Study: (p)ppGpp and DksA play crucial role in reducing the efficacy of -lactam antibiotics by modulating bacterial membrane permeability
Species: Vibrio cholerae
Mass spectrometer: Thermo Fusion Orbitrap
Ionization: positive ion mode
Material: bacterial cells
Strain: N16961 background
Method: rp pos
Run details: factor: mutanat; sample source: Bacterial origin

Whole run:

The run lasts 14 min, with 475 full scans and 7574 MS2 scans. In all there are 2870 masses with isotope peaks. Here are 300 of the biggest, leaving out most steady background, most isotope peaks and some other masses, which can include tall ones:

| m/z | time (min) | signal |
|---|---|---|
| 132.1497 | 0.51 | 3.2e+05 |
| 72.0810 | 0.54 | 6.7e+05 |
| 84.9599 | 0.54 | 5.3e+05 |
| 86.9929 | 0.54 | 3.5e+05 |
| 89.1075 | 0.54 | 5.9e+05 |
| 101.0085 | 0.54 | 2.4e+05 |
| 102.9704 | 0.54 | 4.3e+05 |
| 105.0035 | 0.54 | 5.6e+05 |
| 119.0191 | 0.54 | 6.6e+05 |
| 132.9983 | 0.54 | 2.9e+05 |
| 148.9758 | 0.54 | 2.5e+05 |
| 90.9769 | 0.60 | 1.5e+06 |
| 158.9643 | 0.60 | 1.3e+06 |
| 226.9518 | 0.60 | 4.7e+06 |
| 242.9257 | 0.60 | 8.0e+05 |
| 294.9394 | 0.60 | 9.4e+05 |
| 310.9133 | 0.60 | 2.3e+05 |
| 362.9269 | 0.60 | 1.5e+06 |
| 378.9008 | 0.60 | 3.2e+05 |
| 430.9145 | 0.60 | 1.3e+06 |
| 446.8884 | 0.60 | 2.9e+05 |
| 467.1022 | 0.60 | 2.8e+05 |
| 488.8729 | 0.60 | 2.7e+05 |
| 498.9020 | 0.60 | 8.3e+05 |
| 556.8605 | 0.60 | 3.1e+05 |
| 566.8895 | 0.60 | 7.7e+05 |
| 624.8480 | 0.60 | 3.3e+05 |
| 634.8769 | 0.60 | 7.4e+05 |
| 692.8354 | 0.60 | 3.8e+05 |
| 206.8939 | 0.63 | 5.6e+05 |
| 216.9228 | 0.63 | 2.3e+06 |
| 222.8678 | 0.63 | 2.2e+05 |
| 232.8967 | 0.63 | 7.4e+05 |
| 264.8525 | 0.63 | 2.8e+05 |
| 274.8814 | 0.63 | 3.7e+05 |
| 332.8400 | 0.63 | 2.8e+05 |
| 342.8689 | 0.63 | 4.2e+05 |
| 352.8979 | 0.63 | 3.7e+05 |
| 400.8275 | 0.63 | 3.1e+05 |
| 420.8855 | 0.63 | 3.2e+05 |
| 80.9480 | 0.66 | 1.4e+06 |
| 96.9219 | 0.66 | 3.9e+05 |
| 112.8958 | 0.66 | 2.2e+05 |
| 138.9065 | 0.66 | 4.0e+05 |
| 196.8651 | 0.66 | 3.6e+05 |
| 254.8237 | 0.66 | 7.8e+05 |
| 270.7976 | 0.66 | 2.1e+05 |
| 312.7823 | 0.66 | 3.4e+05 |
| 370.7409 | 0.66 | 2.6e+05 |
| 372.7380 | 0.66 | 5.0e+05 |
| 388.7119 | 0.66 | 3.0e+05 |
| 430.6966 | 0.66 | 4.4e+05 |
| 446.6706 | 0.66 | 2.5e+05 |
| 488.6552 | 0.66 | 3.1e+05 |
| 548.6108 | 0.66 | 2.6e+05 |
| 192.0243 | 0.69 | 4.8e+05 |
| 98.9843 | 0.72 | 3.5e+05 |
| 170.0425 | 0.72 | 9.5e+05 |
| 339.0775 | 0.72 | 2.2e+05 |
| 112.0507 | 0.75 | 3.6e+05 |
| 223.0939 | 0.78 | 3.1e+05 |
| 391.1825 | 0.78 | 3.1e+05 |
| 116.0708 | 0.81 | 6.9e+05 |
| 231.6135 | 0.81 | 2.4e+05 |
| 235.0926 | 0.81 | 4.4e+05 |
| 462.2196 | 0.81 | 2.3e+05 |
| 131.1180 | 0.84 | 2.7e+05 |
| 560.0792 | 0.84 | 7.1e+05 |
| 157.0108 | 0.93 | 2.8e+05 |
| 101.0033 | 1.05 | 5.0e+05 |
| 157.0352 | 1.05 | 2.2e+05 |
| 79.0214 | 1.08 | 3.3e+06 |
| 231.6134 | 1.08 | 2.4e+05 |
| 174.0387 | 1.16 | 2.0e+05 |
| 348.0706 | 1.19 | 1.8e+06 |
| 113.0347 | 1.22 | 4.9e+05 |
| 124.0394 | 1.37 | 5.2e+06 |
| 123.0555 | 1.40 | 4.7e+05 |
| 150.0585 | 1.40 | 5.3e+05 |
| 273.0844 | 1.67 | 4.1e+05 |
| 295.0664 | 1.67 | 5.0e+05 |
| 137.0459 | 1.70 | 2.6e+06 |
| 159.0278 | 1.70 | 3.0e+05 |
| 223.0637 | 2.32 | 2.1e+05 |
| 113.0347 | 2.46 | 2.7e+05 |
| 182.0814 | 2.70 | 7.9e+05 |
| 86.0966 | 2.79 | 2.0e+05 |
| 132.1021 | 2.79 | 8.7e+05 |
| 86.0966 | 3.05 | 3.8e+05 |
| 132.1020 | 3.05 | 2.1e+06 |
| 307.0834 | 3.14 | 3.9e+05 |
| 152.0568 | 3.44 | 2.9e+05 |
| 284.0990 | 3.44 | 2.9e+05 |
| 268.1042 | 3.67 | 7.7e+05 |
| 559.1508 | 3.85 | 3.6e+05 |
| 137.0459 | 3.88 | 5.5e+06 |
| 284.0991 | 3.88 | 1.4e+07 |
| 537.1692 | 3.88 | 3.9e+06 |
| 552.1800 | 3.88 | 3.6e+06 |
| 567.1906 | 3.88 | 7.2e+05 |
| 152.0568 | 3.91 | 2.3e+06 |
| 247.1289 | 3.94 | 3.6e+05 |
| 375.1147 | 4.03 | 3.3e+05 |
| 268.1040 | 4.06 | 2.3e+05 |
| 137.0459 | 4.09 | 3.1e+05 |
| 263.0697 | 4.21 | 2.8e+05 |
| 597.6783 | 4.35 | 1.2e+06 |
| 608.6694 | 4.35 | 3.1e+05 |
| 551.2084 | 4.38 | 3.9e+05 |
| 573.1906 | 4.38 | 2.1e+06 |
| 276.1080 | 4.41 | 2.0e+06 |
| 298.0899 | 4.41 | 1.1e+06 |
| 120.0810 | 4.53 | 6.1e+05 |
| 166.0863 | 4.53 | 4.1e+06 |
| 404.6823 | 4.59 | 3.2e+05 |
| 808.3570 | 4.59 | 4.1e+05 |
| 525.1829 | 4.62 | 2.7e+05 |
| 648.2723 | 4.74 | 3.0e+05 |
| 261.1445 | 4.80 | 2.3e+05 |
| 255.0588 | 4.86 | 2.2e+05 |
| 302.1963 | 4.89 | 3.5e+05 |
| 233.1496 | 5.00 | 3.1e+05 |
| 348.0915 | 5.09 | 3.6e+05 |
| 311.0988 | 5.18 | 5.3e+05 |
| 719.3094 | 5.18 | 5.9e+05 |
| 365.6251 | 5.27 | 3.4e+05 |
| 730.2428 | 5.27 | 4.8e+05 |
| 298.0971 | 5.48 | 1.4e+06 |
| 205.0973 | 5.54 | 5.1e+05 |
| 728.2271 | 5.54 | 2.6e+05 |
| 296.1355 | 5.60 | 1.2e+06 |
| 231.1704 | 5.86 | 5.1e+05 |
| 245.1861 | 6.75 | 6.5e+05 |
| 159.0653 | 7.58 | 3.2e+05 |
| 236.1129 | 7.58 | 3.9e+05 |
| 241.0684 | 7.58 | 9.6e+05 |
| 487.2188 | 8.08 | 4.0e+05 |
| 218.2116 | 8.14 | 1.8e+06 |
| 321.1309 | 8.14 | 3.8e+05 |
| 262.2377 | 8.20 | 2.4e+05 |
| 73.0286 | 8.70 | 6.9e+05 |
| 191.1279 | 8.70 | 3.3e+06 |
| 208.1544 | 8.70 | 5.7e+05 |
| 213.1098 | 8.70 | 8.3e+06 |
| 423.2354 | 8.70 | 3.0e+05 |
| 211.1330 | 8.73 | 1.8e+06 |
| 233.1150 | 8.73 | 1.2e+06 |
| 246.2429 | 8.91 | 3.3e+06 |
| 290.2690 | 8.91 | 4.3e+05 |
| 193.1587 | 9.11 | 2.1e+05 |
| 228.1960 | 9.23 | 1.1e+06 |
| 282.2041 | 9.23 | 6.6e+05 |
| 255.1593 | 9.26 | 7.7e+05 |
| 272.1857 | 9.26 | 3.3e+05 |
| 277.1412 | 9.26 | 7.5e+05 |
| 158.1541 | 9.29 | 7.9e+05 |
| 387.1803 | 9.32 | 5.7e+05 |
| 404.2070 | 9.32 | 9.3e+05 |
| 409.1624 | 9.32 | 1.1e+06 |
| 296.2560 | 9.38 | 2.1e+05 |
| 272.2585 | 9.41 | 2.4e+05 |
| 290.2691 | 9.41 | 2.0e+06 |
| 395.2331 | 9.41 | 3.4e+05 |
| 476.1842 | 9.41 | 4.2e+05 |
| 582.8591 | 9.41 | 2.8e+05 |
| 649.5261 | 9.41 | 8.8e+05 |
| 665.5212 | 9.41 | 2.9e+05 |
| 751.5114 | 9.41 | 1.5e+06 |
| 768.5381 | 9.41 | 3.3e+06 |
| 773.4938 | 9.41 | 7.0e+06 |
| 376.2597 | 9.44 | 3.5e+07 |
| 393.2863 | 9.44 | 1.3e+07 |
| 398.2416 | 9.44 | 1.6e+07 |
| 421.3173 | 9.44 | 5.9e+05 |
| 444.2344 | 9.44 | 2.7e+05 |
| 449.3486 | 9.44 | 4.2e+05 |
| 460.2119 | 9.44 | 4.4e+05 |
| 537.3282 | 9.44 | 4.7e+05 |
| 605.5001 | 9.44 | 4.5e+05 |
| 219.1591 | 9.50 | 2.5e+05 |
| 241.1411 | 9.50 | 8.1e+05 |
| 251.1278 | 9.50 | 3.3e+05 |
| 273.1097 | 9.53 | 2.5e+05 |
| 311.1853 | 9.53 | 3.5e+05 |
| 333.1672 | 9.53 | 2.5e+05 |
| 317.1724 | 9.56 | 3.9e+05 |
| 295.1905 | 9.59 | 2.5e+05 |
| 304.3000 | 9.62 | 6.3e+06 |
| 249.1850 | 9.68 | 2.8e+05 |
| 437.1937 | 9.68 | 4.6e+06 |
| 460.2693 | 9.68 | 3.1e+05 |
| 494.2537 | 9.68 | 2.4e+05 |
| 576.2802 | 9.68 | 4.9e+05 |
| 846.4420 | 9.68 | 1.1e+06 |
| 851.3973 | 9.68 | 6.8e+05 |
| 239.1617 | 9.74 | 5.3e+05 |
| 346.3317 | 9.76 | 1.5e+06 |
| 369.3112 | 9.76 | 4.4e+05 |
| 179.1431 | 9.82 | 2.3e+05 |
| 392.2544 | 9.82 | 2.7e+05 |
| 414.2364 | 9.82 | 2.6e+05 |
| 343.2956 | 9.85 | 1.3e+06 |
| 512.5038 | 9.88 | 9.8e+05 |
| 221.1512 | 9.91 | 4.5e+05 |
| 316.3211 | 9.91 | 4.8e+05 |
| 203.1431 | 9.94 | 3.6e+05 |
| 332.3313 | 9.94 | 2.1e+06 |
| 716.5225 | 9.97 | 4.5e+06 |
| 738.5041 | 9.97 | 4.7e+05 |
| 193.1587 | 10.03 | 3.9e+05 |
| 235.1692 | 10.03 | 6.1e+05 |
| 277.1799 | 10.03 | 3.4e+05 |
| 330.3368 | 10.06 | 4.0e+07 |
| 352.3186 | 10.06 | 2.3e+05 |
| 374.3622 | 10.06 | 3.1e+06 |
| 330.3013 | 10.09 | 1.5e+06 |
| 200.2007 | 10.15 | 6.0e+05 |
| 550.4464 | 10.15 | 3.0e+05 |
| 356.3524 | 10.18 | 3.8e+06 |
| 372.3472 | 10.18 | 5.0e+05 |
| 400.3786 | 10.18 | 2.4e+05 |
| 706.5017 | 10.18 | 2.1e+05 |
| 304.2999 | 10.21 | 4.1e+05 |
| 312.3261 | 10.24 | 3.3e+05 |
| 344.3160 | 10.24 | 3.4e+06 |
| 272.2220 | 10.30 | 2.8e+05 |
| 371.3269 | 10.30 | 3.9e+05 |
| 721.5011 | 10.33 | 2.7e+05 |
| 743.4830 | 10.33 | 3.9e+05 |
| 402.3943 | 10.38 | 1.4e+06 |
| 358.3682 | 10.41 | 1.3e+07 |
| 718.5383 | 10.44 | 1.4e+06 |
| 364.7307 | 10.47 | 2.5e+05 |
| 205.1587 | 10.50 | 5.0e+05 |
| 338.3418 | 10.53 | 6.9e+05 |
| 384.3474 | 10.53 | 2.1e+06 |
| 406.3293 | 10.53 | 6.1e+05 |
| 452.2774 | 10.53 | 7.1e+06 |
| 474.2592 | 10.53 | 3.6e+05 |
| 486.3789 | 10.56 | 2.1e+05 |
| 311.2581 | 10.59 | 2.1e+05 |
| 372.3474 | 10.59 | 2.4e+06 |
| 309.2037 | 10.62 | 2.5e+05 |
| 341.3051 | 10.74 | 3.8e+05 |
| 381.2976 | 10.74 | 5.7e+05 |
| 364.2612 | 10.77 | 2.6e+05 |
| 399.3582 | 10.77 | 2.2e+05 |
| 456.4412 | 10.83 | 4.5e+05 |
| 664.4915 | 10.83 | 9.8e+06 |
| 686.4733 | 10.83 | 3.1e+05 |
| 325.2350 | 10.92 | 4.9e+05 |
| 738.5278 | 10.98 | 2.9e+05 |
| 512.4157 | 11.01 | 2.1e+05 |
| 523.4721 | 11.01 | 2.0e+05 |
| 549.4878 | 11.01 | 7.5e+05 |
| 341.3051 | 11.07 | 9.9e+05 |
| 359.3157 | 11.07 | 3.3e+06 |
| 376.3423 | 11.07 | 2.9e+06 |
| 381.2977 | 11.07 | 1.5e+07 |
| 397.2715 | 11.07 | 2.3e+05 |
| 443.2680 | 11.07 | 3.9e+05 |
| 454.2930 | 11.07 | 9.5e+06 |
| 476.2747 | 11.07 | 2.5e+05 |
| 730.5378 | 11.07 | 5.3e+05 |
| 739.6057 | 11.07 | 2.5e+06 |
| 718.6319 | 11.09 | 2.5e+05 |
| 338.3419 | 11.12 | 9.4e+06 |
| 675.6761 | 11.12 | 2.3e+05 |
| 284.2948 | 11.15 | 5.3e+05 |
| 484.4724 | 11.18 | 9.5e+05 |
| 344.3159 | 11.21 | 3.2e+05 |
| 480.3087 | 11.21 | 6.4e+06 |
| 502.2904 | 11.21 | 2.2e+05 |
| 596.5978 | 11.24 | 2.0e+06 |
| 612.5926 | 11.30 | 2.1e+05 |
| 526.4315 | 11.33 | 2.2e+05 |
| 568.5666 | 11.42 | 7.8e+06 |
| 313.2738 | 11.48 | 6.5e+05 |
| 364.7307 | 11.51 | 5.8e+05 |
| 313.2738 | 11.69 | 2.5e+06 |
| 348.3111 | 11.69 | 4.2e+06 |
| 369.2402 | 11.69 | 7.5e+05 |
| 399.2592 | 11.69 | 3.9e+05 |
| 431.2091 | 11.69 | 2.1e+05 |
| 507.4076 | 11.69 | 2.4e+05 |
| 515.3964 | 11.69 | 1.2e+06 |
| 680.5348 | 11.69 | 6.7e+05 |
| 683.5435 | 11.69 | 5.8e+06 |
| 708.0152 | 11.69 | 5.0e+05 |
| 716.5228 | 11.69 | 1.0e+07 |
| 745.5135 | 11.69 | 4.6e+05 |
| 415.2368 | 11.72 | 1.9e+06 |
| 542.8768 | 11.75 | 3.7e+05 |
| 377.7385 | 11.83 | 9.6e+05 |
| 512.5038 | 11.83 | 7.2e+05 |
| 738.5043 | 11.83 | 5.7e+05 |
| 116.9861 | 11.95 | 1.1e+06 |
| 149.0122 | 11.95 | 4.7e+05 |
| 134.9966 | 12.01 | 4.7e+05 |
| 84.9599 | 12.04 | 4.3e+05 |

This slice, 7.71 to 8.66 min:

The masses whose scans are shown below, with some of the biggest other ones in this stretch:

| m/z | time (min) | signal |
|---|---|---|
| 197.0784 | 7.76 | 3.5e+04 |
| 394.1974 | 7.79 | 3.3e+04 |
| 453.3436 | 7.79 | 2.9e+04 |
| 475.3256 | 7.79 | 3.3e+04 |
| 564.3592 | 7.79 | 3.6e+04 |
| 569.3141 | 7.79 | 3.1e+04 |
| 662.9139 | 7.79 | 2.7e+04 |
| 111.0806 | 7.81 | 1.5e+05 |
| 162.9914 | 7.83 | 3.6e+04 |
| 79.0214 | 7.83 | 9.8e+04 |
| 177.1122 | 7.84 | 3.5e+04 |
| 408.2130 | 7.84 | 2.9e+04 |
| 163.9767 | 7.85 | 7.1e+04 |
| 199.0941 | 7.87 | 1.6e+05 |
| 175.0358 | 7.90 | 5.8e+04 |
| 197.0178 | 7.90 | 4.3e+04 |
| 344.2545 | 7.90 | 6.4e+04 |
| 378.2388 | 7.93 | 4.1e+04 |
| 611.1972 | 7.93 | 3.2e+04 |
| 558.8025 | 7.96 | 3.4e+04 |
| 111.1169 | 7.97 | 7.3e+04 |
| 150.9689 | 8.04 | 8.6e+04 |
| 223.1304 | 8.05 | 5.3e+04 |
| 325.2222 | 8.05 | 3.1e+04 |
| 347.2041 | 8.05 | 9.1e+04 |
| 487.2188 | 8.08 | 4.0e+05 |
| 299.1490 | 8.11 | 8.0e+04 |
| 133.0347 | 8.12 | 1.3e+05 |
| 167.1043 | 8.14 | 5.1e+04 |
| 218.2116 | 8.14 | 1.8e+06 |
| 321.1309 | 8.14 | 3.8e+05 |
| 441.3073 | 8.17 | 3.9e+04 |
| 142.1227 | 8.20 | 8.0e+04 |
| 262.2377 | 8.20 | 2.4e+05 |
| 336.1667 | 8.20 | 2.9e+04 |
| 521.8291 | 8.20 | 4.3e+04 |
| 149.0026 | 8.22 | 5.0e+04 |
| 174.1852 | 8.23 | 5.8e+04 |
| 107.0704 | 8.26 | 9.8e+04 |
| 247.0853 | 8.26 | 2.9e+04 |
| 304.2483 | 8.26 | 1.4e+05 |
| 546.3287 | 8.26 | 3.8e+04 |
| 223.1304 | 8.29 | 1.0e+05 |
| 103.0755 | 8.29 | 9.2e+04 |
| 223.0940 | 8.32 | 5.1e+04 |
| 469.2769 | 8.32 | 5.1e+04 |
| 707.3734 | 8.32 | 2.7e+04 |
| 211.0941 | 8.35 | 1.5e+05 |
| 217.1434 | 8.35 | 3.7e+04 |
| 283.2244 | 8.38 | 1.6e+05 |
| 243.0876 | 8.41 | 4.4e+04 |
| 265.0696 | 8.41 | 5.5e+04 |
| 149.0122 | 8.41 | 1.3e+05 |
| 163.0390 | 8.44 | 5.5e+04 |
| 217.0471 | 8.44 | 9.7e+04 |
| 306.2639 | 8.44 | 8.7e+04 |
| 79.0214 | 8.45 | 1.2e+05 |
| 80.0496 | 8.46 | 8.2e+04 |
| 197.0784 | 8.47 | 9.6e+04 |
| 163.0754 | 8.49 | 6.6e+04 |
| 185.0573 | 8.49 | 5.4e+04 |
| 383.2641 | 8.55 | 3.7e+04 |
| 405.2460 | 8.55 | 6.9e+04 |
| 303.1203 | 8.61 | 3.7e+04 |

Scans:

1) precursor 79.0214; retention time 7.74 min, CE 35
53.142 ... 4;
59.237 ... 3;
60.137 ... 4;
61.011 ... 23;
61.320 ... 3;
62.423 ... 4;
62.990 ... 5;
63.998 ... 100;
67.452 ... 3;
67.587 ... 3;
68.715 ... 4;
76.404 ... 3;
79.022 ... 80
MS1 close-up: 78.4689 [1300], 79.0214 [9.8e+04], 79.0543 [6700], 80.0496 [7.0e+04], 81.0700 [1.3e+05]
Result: [M+H]+ of C2H6OS: Dimethyl sulfoxide, C[S+](C)[O-]. Estimated probability 0.91.
Peaks:
- m/z 79.022 C2H7OS+ precursor
- m/z 62.990 CH3OS+ (loss of CH4)
- m/z 61.011 C2H5S+ (loss of H2O)
Chance of each structure for C2H6OS [M+H]+:
- Dimethyl sulfoxide, C[S+](C)[O-] (91%)
- other (9%)

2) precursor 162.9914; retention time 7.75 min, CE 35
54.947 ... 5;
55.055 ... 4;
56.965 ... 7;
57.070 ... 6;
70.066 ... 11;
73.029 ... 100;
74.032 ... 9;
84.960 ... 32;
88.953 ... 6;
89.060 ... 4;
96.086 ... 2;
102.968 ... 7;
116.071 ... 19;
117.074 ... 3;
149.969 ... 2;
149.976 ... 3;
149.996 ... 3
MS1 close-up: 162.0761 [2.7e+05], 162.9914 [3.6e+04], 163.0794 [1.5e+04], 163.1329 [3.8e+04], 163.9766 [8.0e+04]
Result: Formula: undetermined. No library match. The spectrum may be mixed.

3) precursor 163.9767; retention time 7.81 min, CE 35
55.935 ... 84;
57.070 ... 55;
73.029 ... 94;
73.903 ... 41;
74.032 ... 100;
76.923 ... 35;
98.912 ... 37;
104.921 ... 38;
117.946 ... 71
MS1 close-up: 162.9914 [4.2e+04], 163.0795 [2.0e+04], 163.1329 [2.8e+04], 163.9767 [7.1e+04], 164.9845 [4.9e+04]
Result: Likely iron adduct ion: FeC3H8O4+. Estimated probability 0.66.

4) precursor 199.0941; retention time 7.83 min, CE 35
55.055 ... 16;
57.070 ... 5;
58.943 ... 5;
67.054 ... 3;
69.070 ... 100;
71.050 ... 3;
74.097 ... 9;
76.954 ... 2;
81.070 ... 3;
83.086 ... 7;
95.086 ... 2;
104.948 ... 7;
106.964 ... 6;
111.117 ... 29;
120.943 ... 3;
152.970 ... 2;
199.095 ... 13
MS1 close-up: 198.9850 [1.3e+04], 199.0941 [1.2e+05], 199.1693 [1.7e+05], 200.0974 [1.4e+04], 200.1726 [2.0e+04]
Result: Ion C8H16NaO4+, likely [M+Na]+ of C8H16O4; structure open. This ion alone may not settle the call. Estimated probability 0.81. The spectrum may be mixed.
Peaks:
- m/z 199.095 C8H16NaO4+ precursor
- m/z 83.086 C6H11+
- m/z 69.070 C5H9+
- m/z 57.070 C4H9+
- m/z 55.055 C4H7+

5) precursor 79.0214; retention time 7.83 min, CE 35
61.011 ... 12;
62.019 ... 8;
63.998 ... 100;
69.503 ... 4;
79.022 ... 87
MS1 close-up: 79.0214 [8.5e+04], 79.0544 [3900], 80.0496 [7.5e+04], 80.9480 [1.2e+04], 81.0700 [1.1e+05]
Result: [M+H]+ of C2H6OS: Dimethyl sulfoxide, C[S+](C)[O-]. Estimated probability 0.90.
Peaks:
- m/z 79.022 C2H7OS+ precursor
- m/z 61.011 C2H5S+ (loss of H2O)
Chance of each structure for C2H6OS [M+H]+:
- Dimethyl sulfoxide, C[S+](C)[O-] (90%)
- other (10%)

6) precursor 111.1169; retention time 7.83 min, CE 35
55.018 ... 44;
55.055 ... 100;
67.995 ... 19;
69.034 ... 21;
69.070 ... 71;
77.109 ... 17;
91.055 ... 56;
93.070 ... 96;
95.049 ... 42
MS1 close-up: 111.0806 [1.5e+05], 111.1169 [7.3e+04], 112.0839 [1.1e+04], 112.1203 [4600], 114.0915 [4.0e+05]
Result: Ion formula C8H15+; adduct and structure open. The spectrum may be mixed.

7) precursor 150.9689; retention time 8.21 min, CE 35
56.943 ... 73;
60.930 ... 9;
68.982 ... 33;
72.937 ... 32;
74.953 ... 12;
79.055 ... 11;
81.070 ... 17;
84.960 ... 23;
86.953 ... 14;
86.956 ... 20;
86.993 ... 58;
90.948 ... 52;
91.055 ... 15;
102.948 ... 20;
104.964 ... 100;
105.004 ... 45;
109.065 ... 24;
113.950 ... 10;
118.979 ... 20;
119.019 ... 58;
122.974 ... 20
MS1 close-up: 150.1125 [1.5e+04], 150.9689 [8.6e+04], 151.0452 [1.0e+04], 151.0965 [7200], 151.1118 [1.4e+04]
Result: Likely iron adduct ion: FeC2H7O4+. Estimated probability 0.97.

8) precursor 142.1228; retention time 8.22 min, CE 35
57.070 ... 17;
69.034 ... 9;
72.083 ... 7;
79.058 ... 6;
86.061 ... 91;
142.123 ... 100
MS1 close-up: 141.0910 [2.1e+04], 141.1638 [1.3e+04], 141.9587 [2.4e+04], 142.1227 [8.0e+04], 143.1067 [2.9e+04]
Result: Ion C8H16NO+, likely [M+H]+ of C8H15NO; structure open. Estimated probability 0.82.
Peaks:
- m/z 142.123 C8H16NO+ precursor
- m/z 86.061 C4H8NO+ (loss of C4H8)
- m/z 69.034 C4H5O+ (loss of C4H11N)
- m/z 57.070 C4H9+ (loss of C4H7NO)
Chance of each structure for C8H15NO [M+H]+:
- 1-(2-methylpropyl)pyrrolidin-2-one, CC(C)CN1CCCC1=O (10%)
- 1-butylpyrrolidin-2-one, CCCCN1CCCC1=O (9%)
- other (81%)

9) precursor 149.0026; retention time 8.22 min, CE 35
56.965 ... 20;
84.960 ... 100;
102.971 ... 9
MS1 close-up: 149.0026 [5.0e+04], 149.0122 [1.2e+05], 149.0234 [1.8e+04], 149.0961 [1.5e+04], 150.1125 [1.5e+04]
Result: Reads as inorganic or metal-containing ion. Estimated probability 0.80. The spectrum may be mixed.

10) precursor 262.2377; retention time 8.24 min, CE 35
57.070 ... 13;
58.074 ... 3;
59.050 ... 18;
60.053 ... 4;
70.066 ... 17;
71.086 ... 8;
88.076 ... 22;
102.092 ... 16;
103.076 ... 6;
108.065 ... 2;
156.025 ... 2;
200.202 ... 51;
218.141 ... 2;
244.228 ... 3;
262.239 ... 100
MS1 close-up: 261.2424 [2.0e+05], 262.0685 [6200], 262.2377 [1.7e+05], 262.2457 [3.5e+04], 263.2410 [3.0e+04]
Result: [M+H]+ of C14H31NO3; best candidate, uncertain: 2-[2-(2-hydroxyethoxy)ethyl-octylamino]ethanol, CCCCCCCCN(CCO)CCOCCO. Estimated probability 0.68. Likely class: Organonitrogen compounds.
Peaks:
- m/z 262.239 C14H32NO3+ precursor
- m/z 244.228 C14H30NO2+ (loss of H2O)
- m/z 200.202 C12H26NO+ (loss of C2H6O2)
- m/z 103.076 C5H11O2+
- m/z 102.092 C5H12NO+
- m/z 88.076 C4H10NO+
- m/z 71.086 C5H11+
- m/z 70.066 C4H8N+
- m/z 59.050 C3H7O+
- m/z 57.070 C4H9+
Chance of each structure for C14H31NO3 [M+H]+:
- 2-[2-(2-hydroxyethoxy)ethyl-octylamino]ethanol, CCCCCCCCN(CCO)CCOCCO (68%)
- other (32%)

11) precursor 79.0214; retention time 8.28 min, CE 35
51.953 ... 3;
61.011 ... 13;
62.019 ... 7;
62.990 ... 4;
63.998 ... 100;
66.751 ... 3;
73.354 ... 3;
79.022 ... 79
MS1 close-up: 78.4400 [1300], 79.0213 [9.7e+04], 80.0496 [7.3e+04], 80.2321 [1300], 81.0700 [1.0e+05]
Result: [M+H]+ of C2H6OS: Dimethyl sulfoxide, C[S+](C)[O-]. Estimated probability 0.90.
Peaks:
- m/z 79.022 C2H7OS+ precursor
- m/z 61.011 C2H5S+ (loss of H2O)
Chance of each structure for C2H6OS [M+H]+:
- Dimethyl sulfoxide, C[S+](C)[O-] (90%)
- other (10%)

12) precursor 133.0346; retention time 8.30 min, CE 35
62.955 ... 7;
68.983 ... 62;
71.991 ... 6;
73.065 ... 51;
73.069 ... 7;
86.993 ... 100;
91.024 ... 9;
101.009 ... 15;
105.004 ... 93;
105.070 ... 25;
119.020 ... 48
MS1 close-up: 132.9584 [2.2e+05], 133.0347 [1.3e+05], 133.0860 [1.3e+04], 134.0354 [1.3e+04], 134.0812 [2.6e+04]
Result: Likely magnesium adduct ion: MgC3H9O4+. Estimated probability 0.97. The spectrum may be mixed.

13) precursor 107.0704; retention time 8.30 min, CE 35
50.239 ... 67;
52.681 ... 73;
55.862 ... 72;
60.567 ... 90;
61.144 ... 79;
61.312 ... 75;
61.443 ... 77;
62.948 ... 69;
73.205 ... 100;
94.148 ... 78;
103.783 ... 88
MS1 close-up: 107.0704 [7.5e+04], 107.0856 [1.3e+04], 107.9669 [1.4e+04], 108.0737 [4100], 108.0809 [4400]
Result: Ion formula C4H11O3+; adduct and structure open. This ion alone may not settle the call. Some main peaks are unassigned, so the spectrum may be mixed.

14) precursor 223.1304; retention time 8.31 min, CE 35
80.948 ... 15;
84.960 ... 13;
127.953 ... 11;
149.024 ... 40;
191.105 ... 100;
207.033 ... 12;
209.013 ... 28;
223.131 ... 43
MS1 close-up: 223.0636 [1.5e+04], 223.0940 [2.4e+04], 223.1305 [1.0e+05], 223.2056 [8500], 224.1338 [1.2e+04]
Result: Tentative composition C11H20NaO3+. This spectrum alone may not be enough to confirm it.

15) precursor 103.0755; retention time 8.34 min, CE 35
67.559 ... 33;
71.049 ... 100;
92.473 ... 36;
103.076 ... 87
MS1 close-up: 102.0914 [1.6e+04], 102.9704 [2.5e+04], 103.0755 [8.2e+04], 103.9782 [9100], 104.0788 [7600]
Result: Ion formula C5H11O2+; adduct and structure open. A better scan would help confirm this. Estimated probability 0.98.
Peaks:
- m/z 103.076 C5H11O2+ precursor
- m/z 71.049 C4H7O+ (loss of CH4O)
Chance of each structure for C5H10O2 [M+H]+:
- Methyl butyrate, CCCC(=O)OC (13%)
- 2-methoxy-2-methyloxetane, COC1(C)CCO1 (3%)
- other (84%)

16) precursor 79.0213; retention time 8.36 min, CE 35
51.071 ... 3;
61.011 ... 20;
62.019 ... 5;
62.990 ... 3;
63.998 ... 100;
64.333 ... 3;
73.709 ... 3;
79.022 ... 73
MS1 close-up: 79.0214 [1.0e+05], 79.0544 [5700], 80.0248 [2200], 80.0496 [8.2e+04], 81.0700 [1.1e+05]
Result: [M+H]+ of C2H6OS: Dimethyl sulfoxide, C[S+](C)[O-]. Estimated probability 0.90.
Peaks:
- m/z 79.022 C2H7OS+ precursor
- m/z 61.011 C2H5S+ (loss of H2O)
Chance of each structure for C2H6OS [M+H]+:
- Dimethyl sulfoxide, C[S+](C)[O-] (90%)
- other (10%)

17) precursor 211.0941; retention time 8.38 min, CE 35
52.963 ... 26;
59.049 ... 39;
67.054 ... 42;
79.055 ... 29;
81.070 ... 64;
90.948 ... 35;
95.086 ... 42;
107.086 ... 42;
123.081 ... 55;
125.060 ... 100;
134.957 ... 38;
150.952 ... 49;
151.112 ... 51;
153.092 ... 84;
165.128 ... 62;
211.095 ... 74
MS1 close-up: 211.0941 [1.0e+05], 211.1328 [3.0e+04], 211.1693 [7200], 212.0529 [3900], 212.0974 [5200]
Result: Tentative composition C9H16NaO4+. Estimated probability 0.77.
Peaks:
- m/z 211.095 C9H16NaO4+ precursor
- m/z 153.092 C9H13O2+
- m/z 125.060 C7H9O2+
- m/z 123.081 C8H11O+
- m/z 107.086 C8H11+
- m/z 95.086 C7H11+
- m/z 81.070 C6H9+
- m/z 79.055 C6H7+
- m/z 67.054 C5H7+
- m/z 59.049 C3H7O+
Chance of each structure for C9H16O4 [M+Na]+:
- Azelaic acid, O=C(O)CCCCCCCC(=O)O (21%)
- other (79%)

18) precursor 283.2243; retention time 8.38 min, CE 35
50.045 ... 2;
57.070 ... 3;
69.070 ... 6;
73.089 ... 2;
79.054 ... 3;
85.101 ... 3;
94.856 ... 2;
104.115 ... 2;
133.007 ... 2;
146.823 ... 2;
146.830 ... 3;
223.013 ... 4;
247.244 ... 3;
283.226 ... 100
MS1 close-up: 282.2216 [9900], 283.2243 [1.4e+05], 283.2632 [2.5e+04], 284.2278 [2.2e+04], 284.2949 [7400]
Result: Ion formula C15H32NaO3+; adduct and structure open. This ion alone may not settle the call.

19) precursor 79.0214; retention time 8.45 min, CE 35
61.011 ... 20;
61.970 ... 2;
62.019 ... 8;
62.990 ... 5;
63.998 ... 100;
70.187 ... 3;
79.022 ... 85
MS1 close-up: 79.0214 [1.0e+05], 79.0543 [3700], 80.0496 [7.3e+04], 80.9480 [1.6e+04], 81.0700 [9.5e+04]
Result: [M+H]+ of C2H6OS: Dimethyl sulfoxide, C[S+](C)[O-]. Estimated probability 0.90.
Peaks:
- m/z 79.022 C2H7OS+ precursor
- m/z 62.990 CH3OS+ (loss of CH4)
- m/z 61.011 C2H5S+ (loss of H2O)
Chance of each structure for C2H6OS [M+H]+:
- Dimethyl sulfoxide, C[S+](C)[O-] (90%)
- other (10%)

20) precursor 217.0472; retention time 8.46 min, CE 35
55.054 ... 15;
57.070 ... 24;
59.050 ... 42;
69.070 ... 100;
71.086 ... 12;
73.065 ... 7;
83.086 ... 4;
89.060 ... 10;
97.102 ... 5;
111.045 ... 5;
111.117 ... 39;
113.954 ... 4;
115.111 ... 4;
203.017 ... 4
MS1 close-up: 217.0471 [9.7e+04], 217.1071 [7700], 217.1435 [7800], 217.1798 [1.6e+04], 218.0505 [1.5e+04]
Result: Small ions: 111.045 C6H7O2+, 89.060 C4H9O2+, 73.065 C4H9O+, 59.050 C3H7O+, 57.070 C4H9+, 55.054 C4H7+. Formula: undetermined. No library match.

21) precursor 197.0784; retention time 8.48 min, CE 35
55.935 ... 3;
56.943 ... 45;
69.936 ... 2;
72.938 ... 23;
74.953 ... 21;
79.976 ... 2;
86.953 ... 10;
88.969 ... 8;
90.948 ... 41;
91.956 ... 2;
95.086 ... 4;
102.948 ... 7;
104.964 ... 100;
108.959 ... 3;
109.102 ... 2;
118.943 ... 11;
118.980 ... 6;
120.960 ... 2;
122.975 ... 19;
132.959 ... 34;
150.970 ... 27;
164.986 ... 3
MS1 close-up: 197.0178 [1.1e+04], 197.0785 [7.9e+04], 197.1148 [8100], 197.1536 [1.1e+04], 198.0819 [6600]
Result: Reads as inorganic or metal-containing ion. Estimated probability 0.80.

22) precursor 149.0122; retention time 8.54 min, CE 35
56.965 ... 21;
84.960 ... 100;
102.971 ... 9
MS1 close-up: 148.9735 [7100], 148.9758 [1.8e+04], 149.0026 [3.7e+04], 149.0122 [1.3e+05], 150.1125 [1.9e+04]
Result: Likely calcium adduct ion: CaC3H9O4+. Estimated probability 0.96.

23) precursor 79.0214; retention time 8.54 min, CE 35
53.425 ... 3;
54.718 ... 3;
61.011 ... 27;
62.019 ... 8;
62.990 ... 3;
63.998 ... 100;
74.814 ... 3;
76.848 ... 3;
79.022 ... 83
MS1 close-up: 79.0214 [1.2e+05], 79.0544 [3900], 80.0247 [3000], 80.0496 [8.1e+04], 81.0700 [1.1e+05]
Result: [M+H]+ of C2H6OS: Dimethyl sulfoxide, C[S+](C)[O-]. Estimated probability 0.90.
Peaks:
- m/z 79.022 C2H7OS+ precursor
- m/z 61.011 C2H5S+ (loss of H2O)
Chance of each structure for C2H6OS [M+H]+:
- Dimethyl sulfoxide, C[S+](C)[O-] (90%)
- other (10%)

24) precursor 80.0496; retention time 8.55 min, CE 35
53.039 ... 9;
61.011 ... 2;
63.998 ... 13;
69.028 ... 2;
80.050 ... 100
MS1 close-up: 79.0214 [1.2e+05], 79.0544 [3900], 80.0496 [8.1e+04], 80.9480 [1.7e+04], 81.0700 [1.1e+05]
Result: Tentative composition C5H6N+. May be an in-source fragment.

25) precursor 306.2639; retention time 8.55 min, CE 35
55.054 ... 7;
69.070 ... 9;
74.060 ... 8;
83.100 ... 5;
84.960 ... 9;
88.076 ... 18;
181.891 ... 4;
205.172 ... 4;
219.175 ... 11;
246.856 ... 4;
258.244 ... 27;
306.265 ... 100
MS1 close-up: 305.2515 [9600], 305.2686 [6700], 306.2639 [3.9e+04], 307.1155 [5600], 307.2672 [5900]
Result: Tentative composition C16H36NO4+. Estimated probability 0.60.
Peaks:
- m/z 306.265 C16H36NO4+ precursor
- m/z 258.244 C15H32NO2+ (loss of CH4O2)
- m/z 88.076 C4H10NO+
- m/z 74.060 C3H8NO+
- m/z 69.070 C5H9+
- m/z 55.054 C4H7+

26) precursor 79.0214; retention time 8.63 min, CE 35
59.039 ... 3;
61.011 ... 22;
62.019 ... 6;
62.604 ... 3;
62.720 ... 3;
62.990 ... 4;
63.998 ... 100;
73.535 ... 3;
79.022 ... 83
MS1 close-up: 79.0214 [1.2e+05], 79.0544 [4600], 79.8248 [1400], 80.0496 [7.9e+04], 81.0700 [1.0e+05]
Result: [M+H]+ of C2H6OS: Dimethyl sulfoxide, C[S+](C)[O-]. Estimated probability 0.90.
Peaks:
- m/z 79.022 C2H7OS+ precursor
- m/z 61.011 C2H5S+ (loss of H2O)
Chance of each structure for C2H6OS [M+H]+:
- Dimethyl sulfoxide, C[S+](C)[O-] (90%)
- other (10%)

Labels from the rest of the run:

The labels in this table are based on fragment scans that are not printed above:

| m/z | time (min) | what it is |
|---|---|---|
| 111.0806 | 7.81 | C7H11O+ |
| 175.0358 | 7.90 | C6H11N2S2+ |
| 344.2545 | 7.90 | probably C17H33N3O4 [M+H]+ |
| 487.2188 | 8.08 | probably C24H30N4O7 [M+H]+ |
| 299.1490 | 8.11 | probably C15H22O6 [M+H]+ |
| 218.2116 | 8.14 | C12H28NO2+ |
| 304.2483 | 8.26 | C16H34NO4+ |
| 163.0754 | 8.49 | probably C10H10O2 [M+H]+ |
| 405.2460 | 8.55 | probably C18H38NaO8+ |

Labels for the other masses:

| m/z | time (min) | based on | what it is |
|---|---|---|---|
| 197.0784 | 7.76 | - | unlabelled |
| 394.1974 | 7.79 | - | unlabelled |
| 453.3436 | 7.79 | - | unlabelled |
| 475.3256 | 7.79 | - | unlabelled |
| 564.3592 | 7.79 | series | likely an ethoxylated polymer, in a series 44.026 Da apart in neutral mass |
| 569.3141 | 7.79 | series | likely an ethoxylated polymer, in a series 44.026 Da apart in neutral mass |
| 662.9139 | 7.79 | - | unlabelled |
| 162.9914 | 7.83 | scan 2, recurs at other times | unlabelled (perhaps background, or a peak's tail) |
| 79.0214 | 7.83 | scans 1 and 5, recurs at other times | Dimethyl sulfoxide, C2H6OS [M+H]+, usually a lab contaminant (perhaps background, or a peak's tail) |
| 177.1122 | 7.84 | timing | probably [M+H]+ of the molecule that gives 199.0941 (C8H16O4) |
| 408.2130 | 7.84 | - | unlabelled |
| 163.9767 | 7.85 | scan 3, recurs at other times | probably an iron adduct ion (perhaps background, or a peak's tail) |
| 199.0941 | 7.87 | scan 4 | probably C8H16O4 [M+Na]+ (the spectrum may be mixed) |
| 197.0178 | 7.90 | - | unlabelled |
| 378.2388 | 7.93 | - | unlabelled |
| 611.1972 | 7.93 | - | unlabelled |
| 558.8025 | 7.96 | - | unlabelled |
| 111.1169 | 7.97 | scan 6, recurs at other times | probably C8H15+ (the spectrum may be mixed) (perhaps background, or a peak's tail) |
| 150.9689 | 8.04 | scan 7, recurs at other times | probably an iron adduct ion (perhaps background, or a peak's tail) |
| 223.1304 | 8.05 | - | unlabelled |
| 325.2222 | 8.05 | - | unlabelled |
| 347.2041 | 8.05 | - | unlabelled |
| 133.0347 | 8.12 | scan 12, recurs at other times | probably a magnesium adduct ion (perhaps background, or a peak's tail) |
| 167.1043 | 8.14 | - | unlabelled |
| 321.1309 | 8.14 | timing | probably [M+Na]+ of the molecule that gives 299.1490 (C15H22O6) |
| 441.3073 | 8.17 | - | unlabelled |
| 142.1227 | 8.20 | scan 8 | probably C8H15NO [M+H]+ |
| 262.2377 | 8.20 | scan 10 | tentatively 2-[2-(2-hydroxyethoxy)ethyl-octylamino]ethanol, C14H31NO3 [M+H]+, usually a lab contaminant |
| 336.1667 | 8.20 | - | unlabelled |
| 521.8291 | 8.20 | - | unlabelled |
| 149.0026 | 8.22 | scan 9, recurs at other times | probably an inorganic or metal-containing ion (perhaps background, or a peak's tail) |
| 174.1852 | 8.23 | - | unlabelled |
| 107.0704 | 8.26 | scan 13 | probably C4H11O3+ (the spectrum may be mixed) |
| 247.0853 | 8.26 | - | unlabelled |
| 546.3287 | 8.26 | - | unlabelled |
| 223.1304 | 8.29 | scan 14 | tentatively C11H20NaO3+ |
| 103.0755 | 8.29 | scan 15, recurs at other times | probably C5H11O2+ (perhaps background, or a peak's tail) |
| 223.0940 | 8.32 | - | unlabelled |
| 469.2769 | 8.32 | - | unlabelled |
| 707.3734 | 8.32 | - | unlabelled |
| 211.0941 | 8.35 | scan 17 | tentatively C9H16NaO4+ |
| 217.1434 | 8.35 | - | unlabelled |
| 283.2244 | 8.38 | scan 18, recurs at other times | probably C15H32NaO3+ (perhaps background, or a peak's tail) |
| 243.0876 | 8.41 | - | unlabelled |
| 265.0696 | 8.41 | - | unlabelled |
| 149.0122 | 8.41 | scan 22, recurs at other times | probably a calcium adduct ion (perhaps background, or a peak's tail) |
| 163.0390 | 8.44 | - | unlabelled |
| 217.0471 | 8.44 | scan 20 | unlabelled |
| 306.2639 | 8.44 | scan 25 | tentatively C16H36NO4+ |
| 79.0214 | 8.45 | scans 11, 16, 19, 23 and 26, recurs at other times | Dimethyl sulfoxide, C2H6OS [M+H]+, usually a lab contaminant (perhaps background, or a peak's tail) |
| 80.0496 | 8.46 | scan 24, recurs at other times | tentatively C5H6N+ (perhaps background, or a peak's tail) |
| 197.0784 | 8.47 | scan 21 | probably an inorganic or metal-containing ion |
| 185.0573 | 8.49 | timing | probably [M+Na]+ of the molecule that gives 163.0754 (C10H10O2) |
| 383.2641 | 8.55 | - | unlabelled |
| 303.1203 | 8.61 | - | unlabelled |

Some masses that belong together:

- At 7.87 min, 2 masses probably come from one molecule, C8H16O4: 199.0941 [M+Na]+ and 177.1122 [M+H]+.
- At 8.11 min, 2 masses probably come from one molecule, C15H22O6: 299.1490 [M+H]+ and 321.1309 [M+Na]+.
- At 8.49 min, 2 masses probably come from one molecule, C10H10O2: 163.0754 [M+H]+ and 185.0573 [M+Na]+.